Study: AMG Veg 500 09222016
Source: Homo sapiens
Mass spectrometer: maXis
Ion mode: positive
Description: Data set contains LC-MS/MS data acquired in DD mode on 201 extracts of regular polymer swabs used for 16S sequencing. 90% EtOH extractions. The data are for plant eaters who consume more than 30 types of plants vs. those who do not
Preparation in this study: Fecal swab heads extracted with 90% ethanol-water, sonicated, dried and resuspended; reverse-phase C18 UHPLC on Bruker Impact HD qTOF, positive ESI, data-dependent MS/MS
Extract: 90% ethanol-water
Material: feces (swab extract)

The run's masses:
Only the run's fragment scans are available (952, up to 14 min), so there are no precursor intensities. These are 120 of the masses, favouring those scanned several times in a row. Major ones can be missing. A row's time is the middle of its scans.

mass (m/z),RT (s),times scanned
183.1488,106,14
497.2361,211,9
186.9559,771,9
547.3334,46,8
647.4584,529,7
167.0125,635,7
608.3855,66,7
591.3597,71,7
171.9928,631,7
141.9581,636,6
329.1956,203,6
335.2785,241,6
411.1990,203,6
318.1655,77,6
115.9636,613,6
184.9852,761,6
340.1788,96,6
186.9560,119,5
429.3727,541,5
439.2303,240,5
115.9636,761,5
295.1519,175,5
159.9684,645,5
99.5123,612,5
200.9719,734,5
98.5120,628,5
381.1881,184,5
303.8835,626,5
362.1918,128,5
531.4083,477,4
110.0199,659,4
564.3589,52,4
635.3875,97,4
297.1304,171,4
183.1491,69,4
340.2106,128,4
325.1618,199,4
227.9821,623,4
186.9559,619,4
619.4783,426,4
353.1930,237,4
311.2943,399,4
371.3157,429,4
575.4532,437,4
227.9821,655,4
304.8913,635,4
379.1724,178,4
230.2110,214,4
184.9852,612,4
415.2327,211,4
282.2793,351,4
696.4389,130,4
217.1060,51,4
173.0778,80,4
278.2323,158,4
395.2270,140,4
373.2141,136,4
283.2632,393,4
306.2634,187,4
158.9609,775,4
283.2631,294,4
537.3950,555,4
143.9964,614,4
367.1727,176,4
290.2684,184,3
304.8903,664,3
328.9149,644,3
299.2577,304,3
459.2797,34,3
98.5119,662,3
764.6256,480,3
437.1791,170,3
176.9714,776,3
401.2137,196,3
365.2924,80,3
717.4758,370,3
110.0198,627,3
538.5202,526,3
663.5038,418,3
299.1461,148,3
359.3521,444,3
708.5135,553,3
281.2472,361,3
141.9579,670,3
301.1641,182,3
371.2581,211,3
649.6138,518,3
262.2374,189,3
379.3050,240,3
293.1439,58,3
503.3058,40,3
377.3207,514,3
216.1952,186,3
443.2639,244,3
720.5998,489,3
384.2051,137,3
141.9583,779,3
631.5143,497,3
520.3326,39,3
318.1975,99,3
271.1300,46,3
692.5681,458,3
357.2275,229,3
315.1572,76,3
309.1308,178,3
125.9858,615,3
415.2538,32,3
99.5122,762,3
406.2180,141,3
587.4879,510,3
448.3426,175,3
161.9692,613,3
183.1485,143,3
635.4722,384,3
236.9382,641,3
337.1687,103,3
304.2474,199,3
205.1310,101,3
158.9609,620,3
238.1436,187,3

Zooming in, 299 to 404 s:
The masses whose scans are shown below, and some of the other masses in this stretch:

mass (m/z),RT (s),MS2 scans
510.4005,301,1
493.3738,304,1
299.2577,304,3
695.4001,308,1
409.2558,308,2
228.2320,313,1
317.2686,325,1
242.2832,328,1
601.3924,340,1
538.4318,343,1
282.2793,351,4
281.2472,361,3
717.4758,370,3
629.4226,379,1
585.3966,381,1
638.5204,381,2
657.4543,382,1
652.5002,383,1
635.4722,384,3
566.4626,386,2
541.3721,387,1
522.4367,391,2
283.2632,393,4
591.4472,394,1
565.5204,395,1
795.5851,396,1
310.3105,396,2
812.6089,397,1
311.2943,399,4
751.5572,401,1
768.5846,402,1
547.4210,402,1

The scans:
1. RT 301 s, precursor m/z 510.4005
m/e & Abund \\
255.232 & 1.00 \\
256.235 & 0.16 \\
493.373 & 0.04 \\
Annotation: Tentatively CCCCCCCCCCCCCC(=O)OCCOCCOCCOCCOCCOCCO or a related isomer (C26H52O8, [M+NH4]+). (p = 0.60).
Peak formulas, by exact mass:
- 255.232: C16H31O2+

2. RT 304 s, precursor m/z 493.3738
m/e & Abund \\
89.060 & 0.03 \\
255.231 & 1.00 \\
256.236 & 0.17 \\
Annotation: Appears at about the same time as scan 1, and together they fit one molecule, C26H52O8, as [M+NH4]+ there and [M+H]+ here. Tentatively CCCCCCCCCCCCCC(=O)OCCOCCOCCOCCOCCOCCO or a related isomer (C26H52O8, [M+H]+). (p = 0.68).
Peak formulas, by exact mass:
- 255.231: C16H31O2+

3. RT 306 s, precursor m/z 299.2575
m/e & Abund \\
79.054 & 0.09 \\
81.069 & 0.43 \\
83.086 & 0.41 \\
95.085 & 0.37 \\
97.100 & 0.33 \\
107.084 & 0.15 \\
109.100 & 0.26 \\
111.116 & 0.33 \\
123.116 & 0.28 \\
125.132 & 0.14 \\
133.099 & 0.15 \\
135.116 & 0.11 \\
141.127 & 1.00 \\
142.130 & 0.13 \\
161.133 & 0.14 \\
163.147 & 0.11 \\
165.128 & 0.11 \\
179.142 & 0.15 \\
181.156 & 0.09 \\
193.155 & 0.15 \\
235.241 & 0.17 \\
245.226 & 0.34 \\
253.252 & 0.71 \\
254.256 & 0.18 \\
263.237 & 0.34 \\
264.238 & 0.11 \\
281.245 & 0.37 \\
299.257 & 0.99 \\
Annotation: The ion is C18H35O3+. (p = 1.00). Class: Fatty Acyls.
Peak formulas, by exact mass:
- 79.054: C6H7+
- 81.069: C6H9+
- 83.086: C6H11+
- 95.085: C7H11+
- 109.100: C8H13+ loss of C10H22O3
- 111.116: C8H15+ loss of C10H20O3
- 125.132: C9H17+ loss of C9H18O3
- 135.116: C10H15+
- 141.127: C9H17O+ loss of C9H18O2
- 161.133: C12H17+
- 163.147: C12H19+
- 235.241: C17H31+ loss of CH2O2 + H2O
- 245.226: C18H29+ loss of 3 H2O
- 253.252: C17H33O+ loss of CH2O2
- 263.237: C18H31O+ loss of 2 H2O
- 281.245: C18H33O2+ loss of H2O
- 299.257: C18H35O3+ (precursor)

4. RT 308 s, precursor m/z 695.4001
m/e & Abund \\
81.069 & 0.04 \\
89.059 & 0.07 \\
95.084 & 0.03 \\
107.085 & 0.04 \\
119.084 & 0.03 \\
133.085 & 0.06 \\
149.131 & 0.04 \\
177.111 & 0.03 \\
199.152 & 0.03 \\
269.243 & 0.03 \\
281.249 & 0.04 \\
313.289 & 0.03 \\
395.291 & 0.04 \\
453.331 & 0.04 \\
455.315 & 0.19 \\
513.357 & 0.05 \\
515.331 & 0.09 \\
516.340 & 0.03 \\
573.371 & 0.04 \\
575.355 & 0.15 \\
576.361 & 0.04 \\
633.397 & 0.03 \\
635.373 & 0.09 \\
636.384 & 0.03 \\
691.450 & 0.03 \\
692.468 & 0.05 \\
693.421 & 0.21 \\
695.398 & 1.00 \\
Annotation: By mass alone: 107.085 C8H11+, 89.059 C4H9O2+, 81.069 C6H9+.

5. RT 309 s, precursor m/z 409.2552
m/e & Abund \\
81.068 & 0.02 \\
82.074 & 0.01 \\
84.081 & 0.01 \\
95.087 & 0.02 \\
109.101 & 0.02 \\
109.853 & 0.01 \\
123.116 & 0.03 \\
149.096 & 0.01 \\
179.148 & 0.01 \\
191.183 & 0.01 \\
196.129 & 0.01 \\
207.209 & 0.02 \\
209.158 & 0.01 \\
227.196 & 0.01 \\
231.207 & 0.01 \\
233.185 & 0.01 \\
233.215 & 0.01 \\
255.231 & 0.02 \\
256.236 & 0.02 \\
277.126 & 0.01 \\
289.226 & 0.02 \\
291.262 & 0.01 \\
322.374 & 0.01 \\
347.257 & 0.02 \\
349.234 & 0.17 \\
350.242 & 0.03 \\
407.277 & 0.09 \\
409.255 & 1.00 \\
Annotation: C21H38NaO6+; most likely C21H38O6 as [M+Na]+. No structure assigned. (p = 0.78).
Peak formulas, by exact mass:
- 109.101: C8H13+
- 123.116: C9H15+
- 149.096: C10H13O+
- 255.231: C16H31O2+ loss of C5H7NaO4
- 347.257: C20H36NaO3+ loss of CH2O3
- 349.234: C19H34NaO4+ loss of C2H4O2
- 409.255: C21H38NaO6+ (precursor)

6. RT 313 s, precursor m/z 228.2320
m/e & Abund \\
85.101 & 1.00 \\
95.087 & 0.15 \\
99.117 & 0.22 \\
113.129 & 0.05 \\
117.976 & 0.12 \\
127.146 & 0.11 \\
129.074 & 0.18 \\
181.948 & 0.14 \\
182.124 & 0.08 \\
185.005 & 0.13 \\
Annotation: The ion is C14H30NO+. (p = 1.00).
Peak formulas, by exact mass:
- 85.101: C6H13+ loss of C8H17NO
- 99.117: C7H15+ loss of C7H15NO

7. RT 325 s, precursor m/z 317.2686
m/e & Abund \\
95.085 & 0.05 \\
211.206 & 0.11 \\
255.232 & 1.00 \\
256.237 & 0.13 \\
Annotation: Likely 2-(2-hydroxyethoxy)ethyl tetradecanoate, CCCCCCCCCCCCCC(=O)OCCOCCO or a close isomer (C18H36O4, [M+H]+). (p = 0.73). Class: Fatty Acyls.
Peak formulas, by exact mass:
- 95.085: C7H11+
- 211.206: C14H27O+ loss of C4H10O3
- 255.232: C16H31O2+ loss of C2H6O2

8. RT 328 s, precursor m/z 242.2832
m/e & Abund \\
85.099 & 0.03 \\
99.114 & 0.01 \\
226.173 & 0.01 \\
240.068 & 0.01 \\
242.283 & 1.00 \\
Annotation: The ion is C16H36N+.

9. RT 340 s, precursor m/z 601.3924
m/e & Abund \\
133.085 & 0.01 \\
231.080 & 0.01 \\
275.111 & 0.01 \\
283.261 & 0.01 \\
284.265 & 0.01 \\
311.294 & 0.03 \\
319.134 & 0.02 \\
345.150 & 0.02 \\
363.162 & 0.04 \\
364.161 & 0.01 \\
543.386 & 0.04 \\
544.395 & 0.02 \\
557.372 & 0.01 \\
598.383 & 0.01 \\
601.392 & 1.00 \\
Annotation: Likely CCCCCCCCCCCCCCCC(=O)OCCOCCOCCOCCOCCOCCOCC(=O)O or a close isomer (C30H58O10, [M+Na]+). (p = 0.73).
Peak formulas, by exact mass:
- 283.261: C18H35O2+
- 311.294: C20H39O2+
- 319.134: C12H24NaO8+
- 345.150: C14H26NaO8+
- 601.392: C30H58NaO10+ (precursor)

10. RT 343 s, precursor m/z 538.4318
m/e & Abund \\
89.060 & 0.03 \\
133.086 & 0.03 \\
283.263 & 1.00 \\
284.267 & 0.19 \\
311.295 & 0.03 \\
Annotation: Likely CCCCCCCCCCCCCCCC(=O)OCCOCCOCCOCCOCCOCCO or a close isomer (C28H56O8, [M+NH4]+). (p = 0.72). Class: Fatty Acyls.
Peak formulas, by exact mass:
- 283.263: C18H35O2+

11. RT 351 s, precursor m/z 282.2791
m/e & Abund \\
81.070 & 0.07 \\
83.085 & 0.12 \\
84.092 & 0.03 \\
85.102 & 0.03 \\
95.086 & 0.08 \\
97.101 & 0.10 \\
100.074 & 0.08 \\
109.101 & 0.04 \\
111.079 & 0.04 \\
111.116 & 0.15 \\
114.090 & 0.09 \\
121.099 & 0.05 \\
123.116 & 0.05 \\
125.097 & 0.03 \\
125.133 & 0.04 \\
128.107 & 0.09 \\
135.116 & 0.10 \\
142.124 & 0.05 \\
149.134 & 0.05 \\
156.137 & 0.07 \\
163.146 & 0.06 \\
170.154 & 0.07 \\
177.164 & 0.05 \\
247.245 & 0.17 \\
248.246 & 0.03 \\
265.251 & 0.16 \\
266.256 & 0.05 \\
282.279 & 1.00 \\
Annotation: The ion is C18H36NO+. (p = 1.00). Class: Fatty Acyls.
Peak formulas, by exact mass:
- 81.070: C6H9+
- 83.085: C6H11+ loss of C12H25NO
- 95.086: C7H11+ loss of C11H25NO
- 97.101: C7H13+ loss of C11H23NO
- 109.101: C8H13+ loss of C10H23NO
- 111.116: C8H15+ loss of C10H21NO
- 114.090: C6H12NO+ loss of C12H24
- 123.116: C9H15+ loss of C9H21NO
- 125.133: C9H17+ loss of C9H19NO
- 128.107: C7H14NO+ loss of C11H22
- 135.116: C10H15+
- 156.137: C9H18NO+ loss of C9H18
- 170.154: C10H20NO+ loss of C8H16
- 265.251: C18H33O+ loss of NH3
- 282.279: C18H36NO+ (precursor)

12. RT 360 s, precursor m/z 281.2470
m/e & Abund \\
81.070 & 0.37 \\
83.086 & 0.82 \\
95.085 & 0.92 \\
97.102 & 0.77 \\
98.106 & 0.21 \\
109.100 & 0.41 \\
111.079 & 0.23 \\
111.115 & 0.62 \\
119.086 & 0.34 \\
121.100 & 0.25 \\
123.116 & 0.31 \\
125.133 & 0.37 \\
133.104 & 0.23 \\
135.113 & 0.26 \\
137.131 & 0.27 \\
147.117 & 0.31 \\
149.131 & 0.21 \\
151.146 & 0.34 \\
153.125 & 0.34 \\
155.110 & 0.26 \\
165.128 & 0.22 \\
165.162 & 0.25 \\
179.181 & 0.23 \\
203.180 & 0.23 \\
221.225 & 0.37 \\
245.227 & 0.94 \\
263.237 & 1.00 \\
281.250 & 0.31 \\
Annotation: The ion is C18H33O2+. (p = 1.00). Class: Fatty Acyls.
Peak formulas, by exact mass:
- 81.070: C6H9+
- 83.086: C6H11+ loss of C12H22O2
- 95.085: C7H11+ loss of C11H22O2
- 97.102: C7H13+ loss of C11H20O2
- 111.079: C7H11O+ loss of C11H22O
- 119.086: C9H11+
- 121.100: C9H13+ loss of C9H20O2
- 123.116: C9H15+ loss of C9H18O2
- 147.117: C11H15+
- 165.128: C11H17O+ loss of C7H16O
- 203.180: C15H23+
- 221.225: C16H29+ loss of C2H4O2
- 245.227: C18H29+ loss of 2 H2O
- 263.237: C18H31O+ loss of H2O
- 281.250: C18H33O2+ (precursor)

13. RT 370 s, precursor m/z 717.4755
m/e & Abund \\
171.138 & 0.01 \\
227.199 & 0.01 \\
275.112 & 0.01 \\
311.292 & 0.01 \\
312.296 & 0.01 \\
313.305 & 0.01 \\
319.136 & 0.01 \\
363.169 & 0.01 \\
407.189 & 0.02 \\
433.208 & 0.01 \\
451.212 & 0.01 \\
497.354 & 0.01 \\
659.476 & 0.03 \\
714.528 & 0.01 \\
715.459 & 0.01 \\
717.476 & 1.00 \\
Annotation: The ion is C36H70NaO12+. A better scan would help confirm this. (p = 0.96).
Peak formulas, by exact mass:
- 171.138: C10H19O2+
- 227.199: C14H27O2+
- 275.112: C12H19O7+
- 311.292: C20H39O2+
- 319.136: C12H24NaO8+
- 451.212: C18H36NaO11+
- 717.476: C36H70NaO12+ (precursor)

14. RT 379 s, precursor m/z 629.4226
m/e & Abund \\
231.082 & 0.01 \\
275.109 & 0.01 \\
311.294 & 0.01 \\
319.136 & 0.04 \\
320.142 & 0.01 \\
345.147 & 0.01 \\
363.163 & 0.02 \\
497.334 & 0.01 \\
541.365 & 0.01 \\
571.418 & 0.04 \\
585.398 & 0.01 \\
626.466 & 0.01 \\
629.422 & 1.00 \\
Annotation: Tentatively CCCCCCCCCCCCCCCCCC(=O)OCCOCCOCCOCCOCCOCCOCC(=O)O or a related isomer (C32H62O10, [M+Na]+). (p = 0.61).
Peak formulas, by exact mass:
- 231.082: C8H16NaO6+
- 275.109: C10H20NaO7+
- 311.294: C20H39O2+
- 497.334: C24H49O10+ loss of C8H13Na
- 629.422: C32H62NaO10+ (precursor)

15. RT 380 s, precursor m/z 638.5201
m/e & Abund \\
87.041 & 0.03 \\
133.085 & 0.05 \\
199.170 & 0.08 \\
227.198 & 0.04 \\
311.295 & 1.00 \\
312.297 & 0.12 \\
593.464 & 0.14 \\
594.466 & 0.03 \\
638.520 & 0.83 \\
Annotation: Likely CCCCCCCCCCCCCCCCCC(=O)OCCOCCOCCOCCOCCOCCOCCOCC or a close isomer (C34H68O9, [M+NH4]+). (p = 0.73). Class: Fatty Acyls.
Peak formulas, by exact mass:
- 199.170: C12H23O2+
- 311.295: C20H39O2+
- 593.464: C32H65O9+ loss of C2H7N
- 638.520: C34H72NO9+ (precursor)

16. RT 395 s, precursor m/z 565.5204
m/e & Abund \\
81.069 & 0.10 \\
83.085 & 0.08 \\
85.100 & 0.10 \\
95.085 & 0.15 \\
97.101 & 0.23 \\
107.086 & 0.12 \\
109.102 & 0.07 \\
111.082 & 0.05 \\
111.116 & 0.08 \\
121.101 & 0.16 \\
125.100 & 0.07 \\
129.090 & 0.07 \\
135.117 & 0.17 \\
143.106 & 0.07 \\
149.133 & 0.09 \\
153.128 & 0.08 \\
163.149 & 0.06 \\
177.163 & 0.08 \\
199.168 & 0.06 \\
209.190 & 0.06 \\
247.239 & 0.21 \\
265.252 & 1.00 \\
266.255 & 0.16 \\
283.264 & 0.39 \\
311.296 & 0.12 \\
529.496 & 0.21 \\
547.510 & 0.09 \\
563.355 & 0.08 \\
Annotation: The ion is C36H69O4+. (p = 1.00). Class: Fatty Acyls.
Peak formulas, by exact mass:
- 81.069: C6H9+
- 83.085: C6H11+
- 85.100: C6H13+
- 95.085: C7H11+
- 97.101: C7H13+
- 107.086: C8H11+
- 109.102: C8H13+
- 111.116: C8H15+
- 121.101: C9H13+
- 129.090: C7H13O2+
- 135.117: C10H15+
- 143.106: C8H15O2+
- 163.149: C12H19+
- 177.163: C13H21+
- 199.168: C12H23O2+
- 209.190: C14H25O+
- 265.252: C18H33O+
- 283.264: C18H35O2+
- 529.496: C36H65O2+ loss of 2 H2O
- 547.510: C36H67O3+ loss of H2O

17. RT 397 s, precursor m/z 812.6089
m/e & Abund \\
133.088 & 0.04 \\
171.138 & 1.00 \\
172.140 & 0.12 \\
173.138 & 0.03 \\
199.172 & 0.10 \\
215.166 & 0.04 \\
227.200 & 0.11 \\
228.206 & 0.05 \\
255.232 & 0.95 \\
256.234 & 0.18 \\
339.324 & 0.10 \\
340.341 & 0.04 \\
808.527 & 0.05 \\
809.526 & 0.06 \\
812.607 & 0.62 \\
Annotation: C42H86NO13+; most likely C42H82O13 as [M+NH4]+. No structure assigned. (p = 0.91).
Possible structures for C42H82O13 [M+NH4]+ (probability):
- CCCCCCCCCCCC(=O)OCCOCCOCCOCCOCCOCCOCCOCCOCCOCCOC(=O)CCCCCCCCC: 32%
- CCCCCCCCCCCCCC(=O)OCCOCCOCCOCCOCCOCCOCCOCCOCCOCCOC(=O)CCCCCCC (in silico): 9%
- none of these: 59%
Peak formulas, by exact mass:
- 171.138: C10H19O2+
- 227.200: C14H27O2+
- 255.232: C16H31O2+
- 339.324: C22H43O2+
- 812.607: C42H86NO13+ (precursor)

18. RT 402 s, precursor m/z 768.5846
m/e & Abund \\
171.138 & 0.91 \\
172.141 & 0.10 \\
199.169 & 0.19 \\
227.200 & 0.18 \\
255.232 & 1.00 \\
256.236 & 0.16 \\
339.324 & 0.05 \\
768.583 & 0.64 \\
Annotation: C40H82NO12+; most likely C40H78O12 as [M+NH4]+. No structure assigned. (p = 0.97).
Possible structures for C40H78O12 [M+NH4]+ (probability):
- CCCCCCCCCCCCCC(=O)OCCOCCOCCOCCOCCOCCOCCOCCOCCOC(=O)CCCCCCC (in silico): 22%
- none of these: 78%
Peak formulas, by exact mass:
- 171.138: C10H19O2+
- 199.169: C12H23O2+
- 227.200: C14H27O2+
- 255.232: C16H31O2+
- 339.324: C22H43O2+
- 768.583: C40H82NO12+ (precursor)

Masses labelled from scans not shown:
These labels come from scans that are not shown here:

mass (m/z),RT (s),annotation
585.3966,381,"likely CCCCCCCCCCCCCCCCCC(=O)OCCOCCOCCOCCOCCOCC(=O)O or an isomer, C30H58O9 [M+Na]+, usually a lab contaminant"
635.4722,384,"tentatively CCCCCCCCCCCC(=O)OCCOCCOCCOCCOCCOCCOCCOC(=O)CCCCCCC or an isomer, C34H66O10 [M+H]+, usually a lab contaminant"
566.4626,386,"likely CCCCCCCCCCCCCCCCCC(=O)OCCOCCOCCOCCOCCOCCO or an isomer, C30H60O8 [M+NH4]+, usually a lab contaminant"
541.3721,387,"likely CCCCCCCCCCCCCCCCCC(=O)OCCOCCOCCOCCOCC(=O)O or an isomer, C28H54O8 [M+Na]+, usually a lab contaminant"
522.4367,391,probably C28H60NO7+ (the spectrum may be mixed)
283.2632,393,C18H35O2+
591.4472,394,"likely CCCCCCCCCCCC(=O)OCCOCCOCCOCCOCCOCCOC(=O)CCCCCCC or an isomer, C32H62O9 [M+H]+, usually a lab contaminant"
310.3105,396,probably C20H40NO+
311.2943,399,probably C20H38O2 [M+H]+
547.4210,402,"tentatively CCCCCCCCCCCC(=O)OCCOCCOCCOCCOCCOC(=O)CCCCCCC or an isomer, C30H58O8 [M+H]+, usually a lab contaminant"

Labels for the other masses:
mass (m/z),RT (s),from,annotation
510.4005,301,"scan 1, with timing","probably [M+NH4]+ of the molecule that gives 493.3738 (tentatively CCCCCCCCCCCCCC(=O)OCCOCCOCCOCCOCCOCCO or an isomer), usually a lab contaminant"
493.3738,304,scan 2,"tentatively CCCCCCCCCCCCCC(=O)OCCOCCOCCOCCOCCOCCO or an isomer, C26H52O8 [M+H]+, usually a lab contaminant"
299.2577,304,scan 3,C18H35O3+
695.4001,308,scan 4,no label
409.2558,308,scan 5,probably C21H38O6 [M+Na]+
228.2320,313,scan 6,C14H30NO+
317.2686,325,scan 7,"likely 2-(2-hydroxyethoxy)ethyl tetradecanoate or an isomer, C18H36O4 [M+H]+, usually a lab contaminant"
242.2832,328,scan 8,probably C16H36N+
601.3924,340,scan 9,"likely CCCCCCCCCCCCCCCC(=O)OCCOCCOCCOCCOCCOCCOCC(=O)O or an isomer, C30H58O10 [M+Na]+, usually a lab contaminant"
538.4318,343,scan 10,"likely CCCCCCCCCCCCCCCC(=O)OCCOCCOCCOCCOCCOCCO or an isomer, C28H56O8 [M+NH4]+, usually a lab contaminant"
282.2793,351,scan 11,C18H36NO+
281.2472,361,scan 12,C18H33O2+
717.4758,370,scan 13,probably C36H70NaO12+
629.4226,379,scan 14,"tentatively CCCCCCCCCCCCCCCCCC(=O)OCCOCCOCCOCCOCCOCCOCC(=O)O or an isomer, C32H62O10 [M+Na]+, usually a lab contaminant"
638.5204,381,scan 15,"likely CCCCCCCCCCCCCCCCCC(=O)OCCOCCOCCOCCOCCOCCOCCOCC or an isomer, C34H68O9 [M+NH4]+, usually a lab contaminant"
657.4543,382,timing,"probably [M+Na]+ of the molecule that gives 635.4722 (C34H66O10), usually a lab contaminant"
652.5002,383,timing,"probably [M+NH4]+ of the molecule that gives 635.4722 (C34H66O10), usually a lab contaminant"
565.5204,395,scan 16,C36H69O4+
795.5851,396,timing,probably [M+H]+ of the molecule that gives 812.6089 (C42H82O13)
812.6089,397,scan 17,probably C42H82O13 [M+NH4]+
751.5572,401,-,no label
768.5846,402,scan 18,probably C40H78O12 [M+NH4]+

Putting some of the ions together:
- At 304 s, 2 masses probably come from one molecule, tentatively CCCCCCCCCCCCCC(=O)OCCOCCOCCOCCOCCOCCO or an isomer (C26H52O8), usually a lab contaminant: 493.3738 [M+H]+ and 510.4005 [M+NH4]+.
- At 384 s, 3 masses probably come from one molecule, tentatively CCCCCCCCCCCC(=O)OCCOCCOCCOCCOCCOCCOCCOC(=O)CCCCCCC or an isomer (C34H66O10), usually a lab contaminant: 635.4722 [M+H]+, 657.4543 [M+Na]+ and 652.5002 [M+NH4]+.
- At 397 s, 2 masses probably come from one molecule, C42H82O13: 812.6089 [M+NH4]+ and 795.5851 [M+H]+.